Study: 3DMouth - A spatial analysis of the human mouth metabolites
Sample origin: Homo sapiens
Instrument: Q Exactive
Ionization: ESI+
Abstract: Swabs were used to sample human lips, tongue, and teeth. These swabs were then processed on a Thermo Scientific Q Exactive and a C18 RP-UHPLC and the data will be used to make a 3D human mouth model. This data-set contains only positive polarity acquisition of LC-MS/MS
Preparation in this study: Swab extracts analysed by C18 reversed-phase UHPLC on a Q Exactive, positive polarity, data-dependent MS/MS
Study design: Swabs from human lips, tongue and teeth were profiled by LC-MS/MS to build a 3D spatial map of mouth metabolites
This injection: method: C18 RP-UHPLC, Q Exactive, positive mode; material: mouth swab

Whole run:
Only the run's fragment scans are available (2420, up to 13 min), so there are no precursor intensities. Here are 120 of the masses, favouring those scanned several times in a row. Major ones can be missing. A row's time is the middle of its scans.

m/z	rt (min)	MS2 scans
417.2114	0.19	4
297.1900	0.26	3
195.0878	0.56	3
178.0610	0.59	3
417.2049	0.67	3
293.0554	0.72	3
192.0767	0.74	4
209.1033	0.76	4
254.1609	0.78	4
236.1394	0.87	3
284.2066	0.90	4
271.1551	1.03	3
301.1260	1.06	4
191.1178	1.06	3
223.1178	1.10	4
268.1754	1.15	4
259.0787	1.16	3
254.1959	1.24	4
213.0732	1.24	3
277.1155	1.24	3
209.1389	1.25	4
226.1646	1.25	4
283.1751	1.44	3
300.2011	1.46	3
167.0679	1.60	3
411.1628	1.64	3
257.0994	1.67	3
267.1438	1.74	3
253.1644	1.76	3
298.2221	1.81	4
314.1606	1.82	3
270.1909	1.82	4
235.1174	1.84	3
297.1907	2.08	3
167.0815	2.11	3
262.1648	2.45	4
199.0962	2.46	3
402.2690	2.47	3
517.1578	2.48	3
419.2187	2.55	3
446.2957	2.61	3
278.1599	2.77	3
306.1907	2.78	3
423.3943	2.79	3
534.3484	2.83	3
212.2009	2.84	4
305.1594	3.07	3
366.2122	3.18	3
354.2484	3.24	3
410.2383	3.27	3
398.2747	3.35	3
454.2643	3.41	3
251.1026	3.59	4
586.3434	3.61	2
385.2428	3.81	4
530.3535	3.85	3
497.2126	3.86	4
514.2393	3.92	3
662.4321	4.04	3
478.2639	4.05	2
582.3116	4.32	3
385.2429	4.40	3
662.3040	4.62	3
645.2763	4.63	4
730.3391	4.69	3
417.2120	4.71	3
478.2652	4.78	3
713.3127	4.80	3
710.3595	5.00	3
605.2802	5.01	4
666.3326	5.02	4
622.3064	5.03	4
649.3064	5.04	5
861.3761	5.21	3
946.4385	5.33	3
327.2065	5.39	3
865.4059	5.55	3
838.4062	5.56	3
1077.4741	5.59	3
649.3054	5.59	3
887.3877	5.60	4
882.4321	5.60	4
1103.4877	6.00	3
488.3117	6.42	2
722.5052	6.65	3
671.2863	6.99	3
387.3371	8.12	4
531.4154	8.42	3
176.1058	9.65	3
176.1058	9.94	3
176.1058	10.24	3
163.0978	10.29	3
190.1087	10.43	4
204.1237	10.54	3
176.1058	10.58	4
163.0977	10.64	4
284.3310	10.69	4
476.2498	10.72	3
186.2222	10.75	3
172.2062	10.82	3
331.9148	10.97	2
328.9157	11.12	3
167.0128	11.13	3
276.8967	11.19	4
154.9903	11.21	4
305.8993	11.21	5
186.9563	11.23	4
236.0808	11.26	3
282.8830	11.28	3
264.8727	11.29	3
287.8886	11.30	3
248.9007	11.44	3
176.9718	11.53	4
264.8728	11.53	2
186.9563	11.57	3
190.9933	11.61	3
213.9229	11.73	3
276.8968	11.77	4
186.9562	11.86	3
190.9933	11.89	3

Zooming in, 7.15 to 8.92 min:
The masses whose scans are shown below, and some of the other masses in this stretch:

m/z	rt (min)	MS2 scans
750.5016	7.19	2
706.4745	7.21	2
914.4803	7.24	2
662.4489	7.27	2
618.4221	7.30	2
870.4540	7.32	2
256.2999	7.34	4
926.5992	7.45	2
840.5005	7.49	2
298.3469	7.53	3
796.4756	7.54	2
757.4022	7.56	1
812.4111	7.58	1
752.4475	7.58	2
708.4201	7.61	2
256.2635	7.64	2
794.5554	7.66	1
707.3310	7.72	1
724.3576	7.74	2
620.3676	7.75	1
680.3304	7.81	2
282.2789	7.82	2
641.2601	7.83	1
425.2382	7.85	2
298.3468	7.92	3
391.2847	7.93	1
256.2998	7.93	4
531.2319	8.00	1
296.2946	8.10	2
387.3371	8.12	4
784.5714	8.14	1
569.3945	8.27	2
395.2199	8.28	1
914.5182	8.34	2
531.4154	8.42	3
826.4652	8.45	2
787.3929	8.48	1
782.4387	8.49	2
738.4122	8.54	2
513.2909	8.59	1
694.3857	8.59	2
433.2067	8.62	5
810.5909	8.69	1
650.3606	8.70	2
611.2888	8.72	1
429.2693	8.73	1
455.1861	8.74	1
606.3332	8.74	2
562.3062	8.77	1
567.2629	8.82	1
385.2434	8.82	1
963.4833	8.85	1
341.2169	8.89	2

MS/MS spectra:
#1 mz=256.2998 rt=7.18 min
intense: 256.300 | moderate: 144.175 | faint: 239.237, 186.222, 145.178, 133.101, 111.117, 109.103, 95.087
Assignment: Ion formula C17H38N+; adduct and structure open. Likely class: Organonitrogen compounds.
Peaks: 111.117 C8H15+ | 144.175 C9H22N+ | 186.222 C12H28N+ | 256.300 C17H38N+ (precursor)

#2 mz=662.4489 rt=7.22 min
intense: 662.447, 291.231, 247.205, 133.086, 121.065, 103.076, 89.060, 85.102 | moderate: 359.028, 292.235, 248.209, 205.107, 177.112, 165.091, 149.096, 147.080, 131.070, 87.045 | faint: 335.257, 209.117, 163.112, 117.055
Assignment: Ion formula C34H64NO11+; adduct and structure open.
Peaks: 85.102 C6H13+ | 87.045 C4H7O2+ | 89.060 C4H9O2+ | 103.076 C5H11O2+ | 117.055 C5H9O3+ | 121.065 C8H9O+ | 131.070 C6H11O3+ | 147.080 C10H11O+ | 149.096 C10H13O+ | 163.112 C11H15O+ | 165.091 C10H13O2+ | 177.112 C8H17O4+ | 205.107 C9H17O5+ | 209.117 C12H17O3+ | 247.205 C17H27O+ | 291.231 C19H31O2+ | 335.257 C21H35O3+ | 662.447 C34H64NO11+ (precursor)

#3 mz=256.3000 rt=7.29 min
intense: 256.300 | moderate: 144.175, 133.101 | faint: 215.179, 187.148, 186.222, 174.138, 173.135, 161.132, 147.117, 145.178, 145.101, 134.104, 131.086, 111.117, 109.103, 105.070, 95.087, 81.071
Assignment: Ion formula C17H38N+; adduct and structure open. Likely class: Organonitrogen compounds.
Peaks: 111.117 C8H15+ | 144.175 C9H22N+ | 186.222 C12H28N+ | 256.300 C17H38N+ (precursor)

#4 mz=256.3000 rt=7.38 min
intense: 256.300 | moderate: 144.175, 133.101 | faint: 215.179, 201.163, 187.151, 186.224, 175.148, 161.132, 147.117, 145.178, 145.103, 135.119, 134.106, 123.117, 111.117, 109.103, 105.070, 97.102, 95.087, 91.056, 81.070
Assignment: Ion formula C17H38N+; adduct and structure open. Likely class: Organonitrogen compounds.
Peaks: 97.102 C7H13+ | 111.117 C8H15+ | 144.175 C9H22N+ | 256.300 C17H38N+ (precursor)

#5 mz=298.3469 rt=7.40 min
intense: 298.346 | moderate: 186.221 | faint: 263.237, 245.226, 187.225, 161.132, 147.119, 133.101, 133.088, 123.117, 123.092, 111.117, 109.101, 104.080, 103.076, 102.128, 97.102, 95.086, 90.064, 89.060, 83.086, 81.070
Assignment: Ion formula C20H44N+; adduct and structure open. Likely class: Organonitrogen compounds.
Peaks: 83.086 C6H11+ | 97.102 C7H13+ | 102.128 C6H16N+ | 111.117 C8H15+ | 186.221 C12H28N+ | 298.346 C20H44N+ (precursor)

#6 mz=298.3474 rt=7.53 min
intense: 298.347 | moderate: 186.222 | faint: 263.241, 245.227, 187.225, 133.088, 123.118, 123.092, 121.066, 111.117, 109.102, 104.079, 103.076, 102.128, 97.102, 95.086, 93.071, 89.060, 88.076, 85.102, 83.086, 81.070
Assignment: Ion formula C20H44N+; adduct and structure open. Likely class: Organonitrogen compounds.
Peaks: 83.086 C6H11+ | 85.102 C6H13+ | 97.102 C7H13+ | 102.128 C6H16N+ | 111.117 C8H15+ | 186.222 C12H28N+ | 298.347 C20H44N+ (precursor)

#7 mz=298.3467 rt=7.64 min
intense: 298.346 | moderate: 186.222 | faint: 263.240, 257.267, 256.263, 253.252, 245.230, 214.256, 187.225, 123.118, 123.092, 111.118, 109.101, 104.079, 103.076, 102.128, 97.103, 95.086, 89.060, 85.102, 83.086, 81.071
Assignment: Ion formula C20H44N+; adduct and structure open. Likely class: Organonitrogen compounds.
Peaks: 83.086 C6H11+ | 85.102 C6H13+ | 97.103 C7H13+ | 102.128 C6H16N+ | 186.222 C12H28N+ | 298.346 C20H44N+ (precursor)

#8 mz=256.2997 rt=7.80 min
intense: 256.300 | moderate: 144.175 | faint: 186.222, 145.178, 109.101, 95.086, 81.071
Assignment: Ion formula C17H38N+; adduct and structure open. Likely class: Organonitrogen compounds.
Peaks: 144.175 C9H22N+ | 186.222 C12H28N+ | 256.300 C17H38N+ (precursor)

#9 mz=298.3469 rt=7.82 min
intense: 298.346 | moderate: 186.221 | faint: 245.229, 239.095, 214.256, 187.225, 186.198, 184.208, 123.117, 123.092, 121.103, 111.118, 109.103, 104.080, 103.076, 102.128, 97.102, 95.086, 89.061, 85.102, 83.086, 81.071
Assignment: Ion formula C20H44N+; adduct and structure open. Likely class: Organonitrogen compounds.
Peaks: 83.086 C6H11+ | 85.102 C6H13+ | 97.102 C7H13+ | 102.128 C6H16N+ | 186.221 C12H28N+ | 298.346 C20H44N+ (precursor)

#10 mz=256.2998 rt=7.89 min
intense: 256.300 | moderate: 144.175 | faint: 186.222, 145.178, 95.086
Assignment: Ion formula C17H38N+; adduct and structure open. Likely class: Organonitrogen compounds.
Peaks: 144.175 C9H22N+ | 186.222 C12H28N+ | 256.300 C17H38N+ (precursor)

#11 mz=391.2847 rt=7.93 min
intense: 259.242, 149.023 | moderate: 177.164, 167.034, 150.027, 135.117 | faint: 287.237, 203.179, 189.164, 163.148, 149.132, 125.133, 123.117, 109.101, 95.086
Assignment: Ion C24H39O4+, likely [M+H]+ of C24H38O4; structure open. Likely class: Prenol lipids.
Possible structures for C24H38O4 [M+H]+ (probability): CCOC(=O)COC(=O)C1(C)CCCC2(C)C3CCC(=C(C)C)CC3CCC12 (in silico): 0.06 | COC(=O)CCC(=O)OC1CCC2(C)C(CCC3C4CCCC4(C)CCC32)C1: 0.04 | COC(=O)C1(C)CCCC2(C)C3CCC4CC3(CCC12)CC4(C)COC(C)=O: 0.03 | none of these: 0.87
Peaks: 109.101 C8H13+ | 125.133 C9H17+ | 135.117 C10H15+ | 149.023 C8H5O3+ | 149.132 C11H17+ | 163.148 C12H19+ | 167.034 C8H7O4+ | 177.164 C13H21+ | 189.164 C14H21+ | 259.242 C19H31+

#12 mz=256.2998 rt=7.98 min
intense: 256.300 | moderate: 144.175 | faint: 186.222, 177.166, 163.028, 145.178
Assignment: Ion formula C17H38N+; adduct and structure open. Likely class: Organonitrogen compounds.
Peaks: 144.175 C9H22N+ | 186.222 C12H28N+ | 256.300 C17H38N+ (precursor)

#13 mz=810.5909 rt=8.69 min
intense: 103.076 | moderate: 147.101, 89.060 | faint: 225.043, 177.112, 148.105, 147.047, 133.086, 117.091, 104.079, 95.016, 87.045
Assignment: Small ions: 89.060 C4H9O2+, 87.045 C4H7O2+.

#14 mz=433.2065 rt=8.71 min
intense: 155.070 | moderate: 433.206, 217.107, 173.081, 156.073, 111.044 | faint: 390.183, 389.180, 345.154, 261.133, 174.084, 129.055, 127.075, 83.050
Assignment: [M+H]+ of C20H32O10; best candidate, uncertain: 1,4,7,14,17,20-hexaoxacyclohexacosane-8,13,21,26-tetrone, O=C1CCCCC(=O)OCCOCCOC(=O)CCCCC(=O)OCCOCCO1. Likely class: Carboxylic acids and derivatives.
Possible structures for C20H32O10 [M+H]+ (probability): 1,4,7,14,17,20-hexaoxacyclohexacosane-8,13,21,26-tetrone, O=C1CCCCC(=O)OCCOCCOC(=O)CCCCC(=O)OCCOCCO1: 0.67 | none of these: 0.33
Peaks: 83.050 C5H7O+ | 111.044 C6H7O2+ | 127.075 C7H11O2+ | 129.055 C6H9O3+ | 217.107 C10H17O5+ | 389.180 C18H29O9+ | 433.206 C20H33O10+ (precursor)

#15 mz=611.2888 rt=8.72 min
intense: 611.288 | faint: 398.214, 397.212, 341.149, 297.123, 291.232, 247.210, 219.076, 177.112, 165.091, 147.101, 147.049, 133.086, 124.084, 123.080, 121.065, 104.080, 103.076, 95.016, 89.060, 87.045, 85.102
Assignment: Small ions: 89.060 C4H9O2+, 87.045 C4H7O2+, 85.102 C6H13+. Often a marker: 89.060 (polyethylene glycol unit); isomers are possible.

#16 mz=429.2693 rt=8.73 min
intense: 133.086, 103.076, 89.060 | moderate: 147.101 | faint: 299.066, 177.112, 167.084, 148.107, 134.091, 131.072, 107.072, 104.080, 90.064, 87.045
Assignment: [M+H]+ of C19H40O10, probably nonaethylene glycol monomethyl ether, COCCOCCOCCOCCOCCOCCOCCOCCOCCO. Likely class: Organooxygen compounds.
Possible structures for C19H40O10 [M+H]+ (probability): nonaethylene glycol monomethyl ether, COCCOCCOCCOCCOCCOCCOCCOCCOCCO: 0.76 | none of these: 0.24
Peaks: 87.045 C4H7O2+ | 89.060 C4H9O2+ | 103.076 C5H11O2+ (piece *CCOCCOC) | 147.101 C7H15O3+ (piece *CCOCCOCCOC) | 177.112 C8H17O4+

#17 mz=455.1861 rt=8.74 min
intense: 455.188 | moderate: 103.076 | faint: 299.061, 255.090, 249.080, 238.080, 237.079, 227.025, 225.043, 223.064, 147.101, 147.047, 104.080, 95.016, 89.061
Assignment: [M+Na]+ of C20H32O10; best candidate, uncertain: 1,4,7,14,17,20-hexaoxacyclohexacosane-8,13,21,26-tetrone, O=C1CCCCC(=O)OCCOCCOC(=O)CCCCC(=O)OCCOCCO1. Likely class: Carboxylic acids and derivatives. Another ion of the same compound would help confirm this.
Peaks: 89.061 C4H9O2+ | 103.076 C5H11O2+ | 147.101 C7H15O3+ | 223.064 C11H11O5+ | 225.043 C10H9O6+ | 237.079 C12H13O5+ | 249.080 C13H13O5+ | 255.090 C12H15O6+ | 455.188 C20H32NaO10+ (precursor)

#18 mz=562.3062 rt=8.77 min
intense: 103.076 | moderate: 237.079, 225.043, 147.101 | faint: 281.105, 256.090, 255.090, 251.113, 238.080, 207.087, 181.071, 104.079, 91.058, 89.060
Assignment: Ranked ion formulas (unconfirmed): C27H48NO9S+, score 0.11.

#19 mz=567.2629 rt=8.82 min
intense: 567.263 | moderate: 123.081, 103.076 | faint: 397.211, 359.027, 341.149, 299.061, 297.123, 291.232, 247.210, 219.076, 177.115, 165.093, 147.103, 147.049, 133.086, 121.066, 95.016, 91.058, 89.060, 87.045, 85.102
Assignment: Small ions: 89.060 C4H9O2+, 87.045 C4H7O2+, 85.102 C6H13+. Often a marker: 89.060 (polyethylene glycol unit); isomers are possible.

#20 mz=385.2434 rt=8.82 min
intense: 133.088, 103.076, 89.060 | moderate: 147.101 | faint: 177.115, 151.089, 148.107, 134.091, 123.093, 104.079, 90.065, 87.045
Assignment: [M+H]+ of C17H36O9; a weak lead is COCCOCCOCCOCCOCCOCCOCCOCCO or something close to it. Likely class: Organooxygen compounds.
Possible structures for C17H36O9 [M+H]+ (probability): COCCOCCOCCOCCOCCOCCOCCOCCO: 0.39 | none of these: 0.61
Peaks: 87.045 C4H7O2+ | 89.060 C4H9O2+ | 103.076 C5H11O2+ | 147.101 C7H15O3+ | 177.115 C8H17O4+

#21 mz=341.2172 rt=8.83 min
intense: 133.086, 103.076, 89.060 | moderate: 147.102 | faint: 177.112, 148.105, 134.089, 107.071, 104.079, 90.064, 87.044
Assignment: [M+H]+ of C15H32O8; a weak lead is COCCOCCOCCOCCOCCOCCOCCO or something close to it. Likely class: Organooxygen compounds.
Possible structures for C15H32O8 [M+H]+ (probability): COCCOCCOCCOCCOCCOCCOCCO: 0.41 | none of these: 0.59
Peaks: 89.060 C4H9O2+ | 103.076 C5H11O2+ | 147.102 C7H15O3+ | 177.112 C8H17O4+

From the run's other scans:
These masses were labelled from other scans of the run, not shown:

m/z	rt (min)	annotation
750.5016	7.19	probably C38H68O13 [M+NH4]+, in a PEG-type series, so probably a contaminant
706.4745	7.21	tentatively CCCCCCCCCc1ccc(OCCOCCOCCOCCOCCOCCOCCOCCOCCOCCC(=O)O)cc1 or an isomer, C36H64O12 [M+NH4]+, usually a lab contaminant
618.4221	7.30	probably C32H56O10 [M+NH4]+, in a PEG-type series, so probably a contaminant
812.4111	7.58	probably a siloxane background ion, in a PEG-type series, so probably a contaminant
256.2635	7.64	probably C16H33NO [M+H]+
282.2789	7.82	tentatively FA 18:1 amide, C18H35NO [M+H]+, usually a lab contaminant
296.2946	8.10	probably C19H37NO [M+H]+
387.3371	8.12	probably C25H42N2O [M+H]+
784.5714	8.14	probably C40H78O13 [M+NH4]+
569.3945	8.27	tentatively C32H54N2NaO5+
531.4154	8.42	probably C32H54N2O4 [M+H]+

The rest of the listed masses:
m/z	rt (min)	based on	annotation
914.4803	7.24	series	likely a PEG-type polymer or detergent, in a series with steps of C2H4O
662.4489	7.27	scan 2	C34H64NO11+, in a PEG-type series, so probably a contaminant
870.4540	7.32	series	likely a PEG-type polymer or detergent, in a series with steps of C2H4O
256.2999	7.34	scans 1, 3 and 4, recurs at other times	C17H38N+ (perhaps background, or a peak's tail)
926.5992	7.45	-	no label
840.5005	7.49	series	likely a PEG-type polymer or detergent, in a series with steps of C2H4O
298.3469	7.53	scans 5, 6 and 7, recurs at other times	C20H44N+ (perhaps background, or a peak's tail)
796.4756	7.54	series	likely a PEG-type polymer or detergent, in a series with steps of C2H4O
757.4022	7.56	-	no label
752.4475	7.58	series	likely a PEG-type polymer or detergent, in a series with steps of C2H4O
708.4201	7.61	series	likely a PEG-type polymer or detergent, in a series with steps of C2H4O
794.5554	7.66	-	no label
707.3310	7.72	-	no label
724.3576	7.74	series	likely a PEG-type polymer or detergent, in a series with steps of C2H4O
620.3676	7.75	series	likely a PEG-type polymer or detergent, in a series with steps of C2H4O
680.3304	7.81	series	likely a PEG-type polymer or detergent, in a series with steps of C2H4O
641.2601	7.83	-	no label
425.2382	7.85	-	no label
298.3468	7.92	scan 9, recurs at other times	C20H44N+ (perhaps background, or a peak's tail)
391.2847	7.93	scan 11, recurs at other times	probably C24H38O4 [M+H]+ (perhaps background, or a peak's tail)
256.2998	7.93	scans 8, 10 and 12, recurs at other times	C17H38N+ (perhaps background, or a peak's tail)
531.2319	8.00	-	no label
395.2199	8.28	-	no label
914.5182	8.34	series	likely a PEG-type polymer or detergent, in a series with steps of C2H4O
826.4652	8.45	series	likely a PEG-type polymer or detergent, in a series with steps of C2H4O
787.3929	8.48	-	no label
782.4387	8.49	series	likely a PEG-type polymer or detergent, in a series with steps of C2H4O
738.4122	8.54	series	likely a PEG-type polymer or detergent, in a series with steps of C2H4O
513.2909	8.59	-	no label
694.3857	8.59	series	likely a PEG-type polymer or detergent, in a series with steps of C2H4O
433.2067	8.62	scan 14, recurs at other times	tentatively 1,4,7,14,17,20-hexaoxacyclohexacosane-8,13,21,26-tetrone, C20H32O10 [M+H]+, usually a lab contaminant (perhaps background, or a peak's tail)
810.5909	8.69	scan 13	no label
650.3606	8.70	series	likely a PEG-type polymer or detergent, in a series with steps of C2H4O
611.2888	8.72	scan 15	no label
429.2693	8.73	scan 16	likely nonaethylene glycol monomethyl ether, C19H40O10 [M+H]+, usually a lab contaminant
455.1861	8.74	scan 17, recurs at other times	tentatively 1,4,7,14,17,20-hexaoxacyclohexacosane-8,13,21,26-tetrone, C20H32O10 [M+Na]+, usually a lab contaminant (perhaps background, or a peak's tail)
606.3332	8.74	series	likely a PEG-type polymer or detergent, in a series with steps of C2H4O
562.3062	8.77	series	likely a PEG-type polymer or detergent, in a series with steps of C2H4O
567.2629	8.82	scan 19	no label
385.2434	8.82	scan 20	tentatively COCCOCCOCCOCCOCCOCCOCCOCCO or an isomer, C17H36O9 [M+H]+, usually a lab contaminant
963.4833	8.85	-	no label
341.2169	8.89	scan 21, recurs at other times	tentatively COCCOCCOCCOCCOCCOCCOCCO or an isomer, C15H32O8 [M+H]+, usually a lab contaminant (perhaps background, or a peak's tail)